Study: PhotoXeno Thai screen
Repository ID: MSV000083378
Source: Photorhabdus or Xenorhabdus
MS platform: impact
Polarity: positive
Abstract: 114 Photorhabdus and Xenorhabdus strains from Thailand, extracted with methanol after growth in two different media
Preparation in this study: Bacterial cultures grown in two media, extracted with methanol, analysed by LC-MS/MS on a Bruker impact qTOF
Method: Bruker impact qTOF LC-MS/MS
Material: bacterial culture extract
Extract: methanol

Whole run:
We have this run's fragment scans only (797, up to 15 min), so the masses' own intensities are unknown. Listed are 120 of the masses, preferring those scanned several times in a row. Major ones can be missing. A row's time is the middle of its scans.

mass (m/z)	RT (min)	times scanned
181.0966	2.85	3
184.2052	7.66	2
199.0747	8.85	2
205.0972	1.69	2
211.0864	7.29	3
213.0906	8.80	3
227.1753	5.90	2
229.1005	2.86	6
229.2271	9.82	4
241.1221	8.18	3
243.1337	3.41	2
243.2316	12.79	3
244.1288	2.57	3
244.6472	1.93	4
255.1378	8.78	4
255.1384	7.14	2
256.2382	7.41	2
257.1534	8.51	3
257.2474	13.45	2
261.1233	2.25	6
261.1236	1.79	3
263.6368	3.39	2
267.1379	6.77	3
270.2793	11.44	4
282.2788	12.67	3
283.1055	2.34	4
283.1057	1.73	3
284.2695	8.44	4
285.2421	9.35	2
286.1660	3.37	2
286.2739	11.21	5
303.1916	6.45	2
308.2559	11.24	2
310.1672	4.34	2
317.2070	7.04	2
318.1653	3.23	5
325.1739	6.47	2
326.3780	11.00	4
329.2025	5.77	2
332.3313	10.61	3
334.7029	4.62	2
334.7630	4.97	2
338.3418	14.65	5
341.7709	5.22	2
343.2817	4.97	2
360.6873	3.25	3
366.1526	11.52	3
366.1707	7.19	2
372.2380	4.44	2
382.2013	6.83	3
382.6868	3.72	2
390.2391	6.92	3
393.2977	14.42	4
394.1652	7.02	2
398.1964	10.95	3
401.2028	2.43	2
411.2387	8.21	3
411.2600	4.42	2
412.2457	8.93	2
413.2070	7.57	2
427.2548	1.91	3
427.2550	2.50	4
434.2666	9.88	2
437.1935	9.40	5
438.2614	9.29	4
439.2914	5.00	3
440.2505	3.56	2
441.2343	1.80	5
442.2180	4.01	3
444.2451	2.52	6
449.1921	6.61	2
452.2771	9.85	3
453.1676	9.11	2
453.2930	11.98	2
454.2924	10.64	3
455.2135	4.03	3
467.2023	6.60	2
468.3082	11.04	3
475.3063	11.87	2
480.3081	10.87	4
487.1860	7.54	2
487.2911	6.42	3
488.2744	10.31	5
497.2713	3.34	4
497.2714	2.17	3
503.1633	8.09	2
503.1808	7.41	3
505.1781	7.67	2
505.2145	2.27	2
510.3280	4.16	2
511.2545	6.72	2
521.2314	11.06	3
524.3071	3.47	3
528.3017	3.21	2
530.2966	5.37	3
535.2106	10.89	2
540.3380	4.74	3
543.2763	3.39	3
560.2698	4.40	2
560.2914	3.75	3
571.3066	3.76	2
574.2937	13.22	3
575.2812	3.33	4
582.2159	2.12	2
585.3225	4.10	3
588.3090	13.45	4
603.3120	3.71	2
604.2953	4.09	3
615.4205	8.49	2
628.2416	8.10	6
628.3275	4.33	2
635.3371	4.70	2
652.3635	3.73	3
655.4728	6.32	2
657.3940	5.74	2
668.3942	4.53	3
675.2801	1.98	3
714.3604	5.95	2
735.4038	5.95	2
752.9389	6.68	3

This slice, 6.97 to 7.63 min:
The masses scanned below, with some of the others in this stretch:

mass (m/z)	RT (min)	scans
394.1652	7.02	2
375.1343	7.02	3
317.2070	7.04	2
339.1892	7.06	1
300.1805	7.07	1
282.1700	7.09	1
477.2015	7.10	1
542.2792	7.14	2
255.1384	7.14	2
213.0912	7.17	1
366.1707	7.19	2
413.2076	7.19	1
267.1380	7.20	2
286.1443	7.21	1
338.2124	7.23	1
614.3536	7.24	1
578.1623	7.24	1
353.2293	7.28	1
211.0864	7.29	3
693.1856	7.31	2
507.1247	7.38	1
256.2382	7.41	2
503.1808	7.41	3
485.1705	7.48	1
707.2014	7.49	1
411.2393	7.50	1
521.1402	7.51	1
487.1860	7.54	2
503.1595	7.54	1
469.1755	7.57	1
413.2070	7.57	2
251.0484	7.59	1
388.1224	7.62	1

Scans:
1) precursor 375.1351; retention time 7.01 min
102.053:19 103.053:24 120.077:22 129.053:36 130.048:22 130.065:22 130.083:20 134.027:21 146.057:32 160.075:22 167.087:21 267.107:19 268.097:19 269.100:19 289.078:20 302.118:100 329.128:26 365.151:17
Losses from the precursor: CH2O2 to 329.128. Tentative formulas, best first: C19H23N2O4S+ 0.75. Top candidate: [M+H]+ of C19H22N2O4S. Assuming C19H23N2O4S+: fragment formulas: 329.128 C18H21N2O2S+, 302.118 C17H20NO2S+, 289.078 C18H13N2S+, 269.100 C17H17OS+, 167.087 C10H15S+, 160.075 C10H10NO+, 134.027 C4H8NO2S+, 130.065 C9H8N+, 130.048 C5H8NO3+, 129.053 C6H9O3+, 103.053 C8H7+, 102.053 C4H8NO2+.

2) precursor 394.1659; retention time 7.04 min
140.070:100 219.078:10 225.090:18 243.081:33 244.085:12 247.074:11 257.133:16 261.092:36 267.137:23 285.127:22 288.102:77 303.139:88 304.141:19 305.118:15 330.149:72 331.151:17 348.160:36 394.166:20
Losses from the precursor: CH2O2 to 348.160, CH2O2 + H2O to 330.149. Tentative formulas, best first: C20H28NO5S+ 0.61; C23H24NO5+ 0.12. Top candidate: [M+H]+ of C20H27NO5S. Assuming C20H28NO5S+: assigned product ions: 348.160 C19H26NO3S+, 330.149 C19H24NO2S+, 305.118 C17H21O3S+, 303.139 C18H23O2S+, 288.102 C16H18NO2S+, 285.127 C18H21OS+, 257.133 C17H21S+, 247.074 C17H11O2+, 225.090 C15H13O2+, 140.070 C7H10NO2+.

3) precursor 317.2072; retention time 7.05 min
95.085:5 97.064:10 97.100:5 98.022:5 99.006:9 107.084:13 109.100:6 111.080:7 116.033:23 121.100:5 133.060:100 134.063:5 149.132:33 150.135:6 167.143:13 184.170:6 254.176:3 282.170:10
Tentative formulas, best first: C15H29N2O5+ 0.56. Top candidate: [M+H]+ of C15H28N2O5. Assuming C15H29N2O5+: assigned ions: 282.170 C15H24NO4+, 184.170 C11H22NO+, 167.143 C11H19O+, 149.132 C11H17+, 133.060 C4H9N2O3+, 121.100 C9H13+, 116.033 C4H6NO3+, 111.080 C7H11O+, 109.100 C8H13+, 107.084 C8H11+, 99.006 C4H3O3+, 98.022 C4H4NO2+, 97.100 C7H13+, 97.064 C6H9O+, 95.085 C7H11+. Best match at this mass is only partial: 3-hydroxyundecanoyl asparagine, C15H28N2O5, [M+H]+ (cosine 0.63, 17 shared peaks).

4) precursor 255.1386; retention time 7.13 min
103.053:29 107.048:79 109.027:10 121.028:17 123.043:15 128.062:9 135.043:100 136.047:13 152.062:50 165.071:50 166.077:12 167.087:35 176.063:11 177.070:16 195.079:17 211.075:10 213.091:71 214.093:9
Probably not a sample metabolite as such: calcium adduct ion, CaC14H24Na+.

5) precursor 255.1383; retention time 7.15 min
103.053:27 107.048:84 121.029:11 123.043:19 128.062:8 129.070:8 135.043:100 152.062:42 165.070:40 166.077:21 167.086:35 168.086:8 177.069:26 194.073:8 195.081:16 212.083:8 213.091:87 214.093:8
Probably not a sample metabolite as such: calcium adduct ion, CaC14H24Na+.

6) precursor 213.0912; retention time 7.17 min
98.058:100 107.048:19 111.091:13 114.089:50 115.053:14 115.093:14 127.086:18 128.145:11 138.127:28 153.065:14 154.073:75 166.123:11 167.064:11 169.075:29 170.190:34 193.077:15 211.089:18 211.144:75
Unassigned.

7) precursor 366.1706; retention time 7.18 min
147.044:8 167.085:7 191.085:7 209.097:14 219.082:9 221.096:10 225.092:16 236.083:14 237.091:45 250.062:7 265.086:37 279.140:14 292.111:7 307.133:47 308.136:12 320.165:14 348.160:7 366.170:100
Tentative composition C22H24NO4+.
Peak formulas, by exact mass: 147.044: C9H7O2+; 167.085: C13H11+ (loss of C9H13NO4); 191.085: C15H11+ (loss of C7H13NO4); 209.097: C15H13O+ (loss of C7H11NO3); 221.096: C16H13O+ (loss of C6H11NO3); 225.092: C15H13O2+ (loss of C7H11NO2); 237.091: C16H13O2+ (loss of C6H11NO2); 265.086: C17H13O3+ (loss of C5H11NO); 307.133: C20H19O3+ (loss of C2H5NO); 320.165: C21H22NO2+ (loss of CH2O2); 348.160: C22H22NO3+ (loss of H2O); 366.170: precursor

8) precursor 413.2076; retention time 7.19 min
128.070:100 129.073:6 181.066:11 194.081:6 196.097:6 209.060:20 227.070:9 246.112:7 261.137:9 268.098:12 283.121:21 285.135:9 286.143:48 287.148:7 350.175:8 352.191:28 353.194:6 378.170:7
Tentative composition C23H29N2O5+.
Peak formulas, by exact mass: 128.070: C6H10NO2+; 194.081: C10H12NO3+; 196.097: C10H14NO3+; 209.060: C14H9O2+; 227.070: C14H11O3+ (loss of C9H18N2O2); 246.112: C14H16NO3+ (loss of C9H13NO2); 261.137: C18H17N2+ (loss of C5H12O5); 268.098: C16H14NO3+ (loss of C7H15NO2); 283.121: C20H15N2+; 286.143: C17H20NO3+ (loss of C6H9NO2); 350.175: C22H24NO3+ (loss of CH5NO2); 352.191: C22H26NO3+ (loss of CH3NO2); 378.170: C23H24NO4+ (loss of H2O + NH3)

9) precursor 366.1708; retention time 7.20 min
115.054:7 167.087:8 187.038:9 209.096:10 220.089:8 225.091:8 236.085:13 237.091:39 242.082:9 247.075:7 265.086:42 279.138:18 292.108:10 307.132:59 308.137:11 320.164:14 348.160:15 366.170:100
Tentative composition C22H24NO4+.
Peak formulas, by exact mass: 115.054: C9H7+; 187.038: C11H7O3+ (loss of C11H17NO); 209.096: C15H13O+ (loss of C7H11NO3); 225.091: C15H13O2+ (loss of C7H11NO2); 237.091: C16H13O2+ (loss of C6H11NO2); 242.082: C14H12NO3+ (loss of C8H12O); 247.075: C17H11O2+ (loss of C5H13NO2); 265.086: C17H13O3+ (loss of C5H11NO); 279.138: C19H19O2+ (loss of C3H5NO2); 307.132: C20H19O3+ (loss of C2H5NO); 320.164: C21H22NO2+ (loss of CH2O2); 348.160: C22H22NO3+ (loss of H2O); 366.170: precursor

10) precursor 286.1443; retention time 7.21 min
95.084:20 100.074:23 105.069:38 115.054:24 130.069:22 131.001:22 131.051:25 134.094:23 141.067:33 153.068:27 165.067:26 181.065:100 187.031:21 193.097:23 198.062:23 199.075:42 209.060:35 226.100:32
Tentative composition C17H20NO3+.
Peak formulas, by exact mass: 95.084: C7H11+ (loss of C10H9NO3); 100.074: C5H10NO+ (loss of C12H10O2); 105.069: C8H9+ (loss of C9H11NO3); 115.054: C9H7+ (loss of C8H13NO3); 153.068: C12H9+ (loss of C5H11NO3); 181.065: C13H9O+ (loss of C4H11NO2); 199.075: C13H11O2+ (loss of C4H9NO); 209.060: C14H9O2+

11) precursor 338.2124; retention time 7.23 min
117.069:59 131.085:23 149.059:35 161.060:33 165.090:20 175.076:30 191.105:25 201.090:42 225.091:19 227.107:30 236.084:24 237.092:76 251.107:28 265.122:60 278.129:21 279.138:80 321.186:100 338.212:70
Losses from the precursor: NH3 to 321.186, C3H9N to 279.138. Tentative formulas, best first: C22H28NO2+ 0.45.

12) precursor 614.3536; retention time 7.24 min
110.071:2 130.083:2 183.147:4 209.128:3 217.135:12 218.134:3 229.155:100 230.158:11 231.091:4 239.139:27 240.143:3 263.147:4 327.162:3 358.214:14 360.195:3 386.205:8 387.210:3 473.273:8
Likely formula C32H47N5O7 ([M+H]+, ion C32H48N5O7+).
Peak formulas, by exact mass: 183.147: C10H19N2O+; 217.135: C13H17N2O+; 229.155: C11H21N2O3+

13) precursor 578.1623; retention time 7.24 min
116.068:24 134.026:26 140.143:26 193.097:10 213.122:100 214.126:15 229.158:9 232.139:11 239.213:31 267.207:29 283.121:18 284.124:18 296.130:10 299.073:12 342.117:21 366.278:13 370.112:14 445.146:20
Low-mass fragments fit 140.143 C9H18N+, 116.068 C5H10NO2+. Tentative formulas, best first: C22H32N3O13S+ 0.20.

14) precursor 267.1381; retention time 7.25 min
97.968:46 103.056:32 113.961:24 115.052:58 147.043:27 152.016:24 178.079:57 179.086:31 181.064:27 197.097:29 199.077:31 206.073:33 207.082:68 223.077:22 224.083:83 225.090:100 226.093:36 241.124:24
Probably not a sample metabolite as such: calcium adduct ion, CaC15H24Na+.

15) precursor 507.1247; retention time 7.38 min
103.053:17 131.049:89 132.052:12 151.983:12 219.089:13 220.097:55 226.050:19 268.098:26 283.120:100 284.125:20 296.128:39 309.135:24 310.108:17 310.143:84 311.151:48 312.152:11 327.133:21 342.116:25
Reads as metal adduct ion.

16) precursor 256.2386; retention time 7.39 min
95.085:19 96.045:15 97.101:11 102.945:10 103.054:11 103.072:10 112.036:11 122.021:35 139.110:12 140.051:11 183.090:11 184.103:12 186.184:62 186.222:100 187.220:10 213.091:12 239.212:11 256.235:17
Losses from the precursor: NH3 to 239.212. Low-mass fragments fit 97.101 C7H13+.

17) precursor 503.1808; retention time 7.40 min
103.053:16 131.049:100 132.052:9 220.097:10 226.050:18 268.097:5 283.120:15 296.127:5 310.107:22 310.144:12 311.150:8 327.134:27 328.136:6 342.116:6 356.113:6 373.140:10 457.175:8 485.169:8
Likely formula C28H26N2O7 ([M+H]+, ion C28H27N2O7+).
Peak formulas, by exact mass: 103.053: C8H7+; 131.049: C9H7O+; 220.097: C12H14NO3+; 226.050: C13H8NO3+; 268.097: C16H14NO3+; 283.120: C20H15N2+; 296.127: C18H18NO3+; 310.107: C18H16NO4+ (loss of C10H11NO3); 310.144: C19H20NO3+ (loss of C9H7NO4); 356.113: C19H18NO6+ (loss of C9H9NO); 457.175: C27H25N2O5+ (loss of CH2O2); 485.169: C28H25N2O6+ (loss of H2O)

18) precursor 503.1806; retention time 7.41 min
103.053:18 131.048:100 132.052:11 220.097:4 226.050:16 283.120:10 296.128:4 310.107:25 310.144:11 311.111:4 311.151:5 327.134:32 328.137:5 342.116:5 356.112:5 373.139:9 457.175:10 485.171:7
Likely formula C28H26N2O7 ([M+H]+, ion C28H27N2O7+).
Peak formulas, by exact mass: 103.053: C8H7+; 131.048: C9H7O+; 220.097: C12H14NO3+; 226.050: C13H8NO3+; 283.120: C20H15N2+; 296.128: C18H18NO3+; 310.107: C18H16NO4+ (loss of C10H11NO3); 310.144: C19H20NO3+ (loss of C9H7NO4); 311.151: C22H19N2+ (loss of C6H8O7); 356.112: C19H18NO6+ (loss of C9H9NO); 457.175: C27H25N2O5+ (loss of CH2O2); 485.171: C28H25N2O6+ (loss of H2O)

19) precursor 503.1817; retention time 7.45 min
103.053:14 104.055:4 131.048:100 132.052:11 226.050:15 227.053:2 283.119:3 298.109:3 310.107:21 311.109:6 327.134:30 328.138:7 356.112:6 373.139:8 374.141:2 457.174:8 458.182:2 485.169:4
Likely formula C28H26N2O7 ([M+H]+, ion C28H27N2O7+).
Peak formulas, by exact mass: 103.053: C8H7+; 131.048: C9H7O+; 226.050: C13H8NO3+; 310.107: C18H16NO4+ (loss of C10H11NO3); 356.112: C19H18NO6+ (loss of C9H9NO); 457.174: C27H25N2O5+ (loss of CH2O2)

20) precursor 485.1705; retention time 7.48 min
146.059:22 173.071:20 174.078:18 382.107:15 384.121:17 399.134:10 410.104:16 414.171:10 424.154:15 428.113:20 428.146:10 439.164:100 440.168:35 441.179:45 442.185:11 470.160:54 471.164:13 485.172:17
Likely formula C28H24N2O6 ([M+H]+, ion C28H25N2O6+).
Peak formulas, by exact mass: 146.059: C9H8NO+; 173.071: C10H9N2O+; 382.107: C24H16NO4+ (loss of C4H9NO2); 384.121: C24H18NO4+ (loss of C4H7NO2); 399.134: C24H19N2O4+ (loss of C4H6O2); 414.171: C26H24NO4+ (loss of C2HNO2); 424.154: C27H22NO4+ (loss of CH3NO2); 428.113: C25H18NO6+ (loss of C3H7N); 428.146: C26H22NO5+ (loss of C2H3NO); 439.164: C27H23N2O4+ (loss of CH2O2); 441.179: C27H25N2O4+ (loss of CO2); 485.172: precursor

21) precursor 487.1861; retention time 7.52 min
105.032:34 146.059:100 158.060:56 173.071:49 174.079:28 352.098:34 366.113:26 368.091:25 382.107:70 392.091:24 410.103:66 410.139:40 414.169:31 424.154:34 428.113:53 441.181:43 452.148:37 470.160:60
Likely formula C28H26N2O6 ([M+H]+, ion C28H27N2O6+).
Peak formulas, by exact mass: 105.032: C7H5O+; 146.059: C9H8NO+; 158.060: C10H8NO+; 173.071: C10H9N2O+; 368.091: C23H14NO4+ (loss of C5H13NO2); 382.107: C24H16NO4+ (loss of C4H11NO2); 392.091: C25H14NO4+; 410.103: C25H16NO5+; 410.139: C26H20NO4+ (loss of C2H7NO2); 414.169: C26H24NO4+ (loss of C2H3NO2); 424.154: C27H22NO4+ (loss of CH5NO2); 428.113: C25H18NO6+ (loss of C3H9N); 441.181: C27H25N2O4+ (loss of CH2O2); 452.148: C28H22NO5+ (loss of H2O + NH3); 470.160: C28H24NO6+ (loss of NH3)

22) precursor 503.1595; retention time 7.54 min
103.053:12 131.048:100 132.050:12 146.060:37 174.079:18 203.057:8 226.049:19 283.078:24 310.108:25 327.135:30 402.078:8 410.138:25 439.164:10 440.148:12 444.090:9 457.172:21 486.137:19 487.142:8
Losses from the precursor: NH3 to 486.137. Tentative formulas, best first: C24H27N2O10+ 0.20; C28H27N2O5S+ 0.14; C22H28N2NaO10+ 0.11.

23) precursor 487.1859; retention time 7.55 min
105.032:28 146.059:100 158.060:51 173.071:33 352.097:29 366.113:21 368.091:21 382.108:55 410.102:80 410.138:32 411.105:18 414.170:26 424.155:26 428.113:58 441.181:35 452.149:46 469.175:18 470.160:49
Likely formula C28H26N2O6 ([M+H]+, ion C28H27N2O6+).
Peak formulas, by exact mass: 105.032: C7H5O+; 146.059: C9H8NO+; 158.060: C10H8NO+; 173.071: C10H9N2O+; 352.097: C23H14NO3+ (loss of C5H13NO3); 368.091: C23H14NO4+ (loss of C5H13NO2); 410.102: C25H16NO5+; 410.138: C26H20NO4+ (loss of C2H7NO2); 414.170: C26H24NO4+ (loss of C2H3NO2); 424.155: C27H22NO4+ (loss of CH5NO2); 428.113: C25H18NO6+ (loss of C3H9N); 441.181: C27H25N2O4+ (loss of CH2O2); 452.149: C28H22NO5+ (loss of H2O + NH3); 469.175: C28H25N2O5+ (loss of H2O); 470.160: C28H24NO6+ (loss of NH3)

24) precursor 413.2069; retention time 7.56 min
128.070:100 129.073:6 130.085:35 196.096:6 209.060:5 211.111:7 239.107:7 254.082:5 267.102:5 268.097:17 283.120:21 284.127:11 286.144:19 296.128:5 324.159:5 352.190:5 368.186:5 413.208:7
Tentative formulas, best first: C23H29N2O5+ 0.48; C20H33N2O5S+ 0.46.

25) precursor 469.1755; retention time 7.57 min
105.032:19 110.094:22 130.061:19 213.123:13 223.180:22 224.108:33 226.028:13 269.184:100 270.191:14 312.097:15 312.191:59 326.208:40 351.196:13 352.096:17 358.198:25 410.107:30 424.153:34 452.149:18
Appears at about the same time as scan 21, and together they fit one molecule, C28H26N2O6, as [M+H]+ there and [M+H-H2O]+ here. So this ion is probably C28H25N2O5+.

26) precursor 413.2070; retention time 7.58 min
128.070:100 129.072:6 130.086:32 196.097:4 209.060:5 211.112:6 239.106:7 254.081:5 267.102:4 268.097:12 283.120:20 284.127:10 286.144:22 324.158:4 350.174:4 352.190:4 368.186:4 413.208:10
Tentative formulas, best first: C23H29N2O5+ 0.49; C20H33N2O5S+ 0.49.

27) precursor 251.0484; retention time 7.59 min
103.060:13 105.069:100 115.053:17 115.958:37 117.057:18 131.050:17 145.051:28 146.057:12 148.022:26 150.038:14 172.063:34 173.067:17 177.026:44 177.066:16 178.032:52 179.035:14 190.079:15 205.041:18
Losses from the precursor: CH2O2 to 205.041.

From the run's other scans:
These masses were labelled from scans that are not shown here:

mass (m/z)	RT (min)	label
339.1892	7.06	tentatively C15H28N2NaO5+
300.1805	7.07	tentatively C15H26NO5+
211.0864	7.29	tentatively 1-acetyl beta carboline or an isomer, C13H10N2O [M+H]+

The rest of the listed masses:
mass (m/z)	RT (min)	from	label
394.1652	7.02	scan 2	no label
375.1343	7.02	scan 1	no label
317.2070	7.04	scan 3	no label
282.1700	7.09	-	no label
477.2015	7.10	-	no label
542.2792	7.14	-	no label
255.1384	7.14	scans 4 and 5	probably a calcium adduct ion
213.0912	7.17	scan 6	no label
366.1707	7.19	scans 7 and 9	tentatively C22H24NO4+
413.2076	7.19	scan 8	tentatively C23H29N2O5+
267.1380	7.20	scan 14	probably a calcium adduct ion
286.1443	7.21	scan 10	tentatively C17H20NO3+
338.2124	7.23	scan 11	no label
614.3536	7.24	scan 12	probably C32H47N5O7 [M+H]+
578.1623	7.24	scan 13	no label
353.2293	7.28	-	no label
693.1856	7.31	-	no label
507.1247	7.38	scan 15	probably a metal adduct ion
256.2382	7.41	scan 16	no label
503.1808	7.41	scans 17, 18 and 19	probably C28H26N2O7 [M+H]+
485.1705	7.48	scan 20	probably C28H24N2O6 [M+H]+
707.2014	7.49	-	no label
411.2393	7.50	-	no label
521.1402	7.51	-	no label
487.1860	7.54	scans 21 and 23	probably C28H26N2O6 [M+H]+
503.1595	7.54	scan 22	no label
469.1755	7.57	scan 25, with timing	probably [M+H-H2O]+ of the molecule that gives 487.1860 (C28H26N2O6)
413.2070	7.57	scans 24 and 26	no label
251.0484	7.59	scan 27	no label
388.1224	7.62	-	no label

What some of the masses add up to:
- At 7.54 min, 2 masses probably come from one molecule, C28H26N2O6: 487.1860 [M+H]+ and 469.1755 [M+H-H2O]+.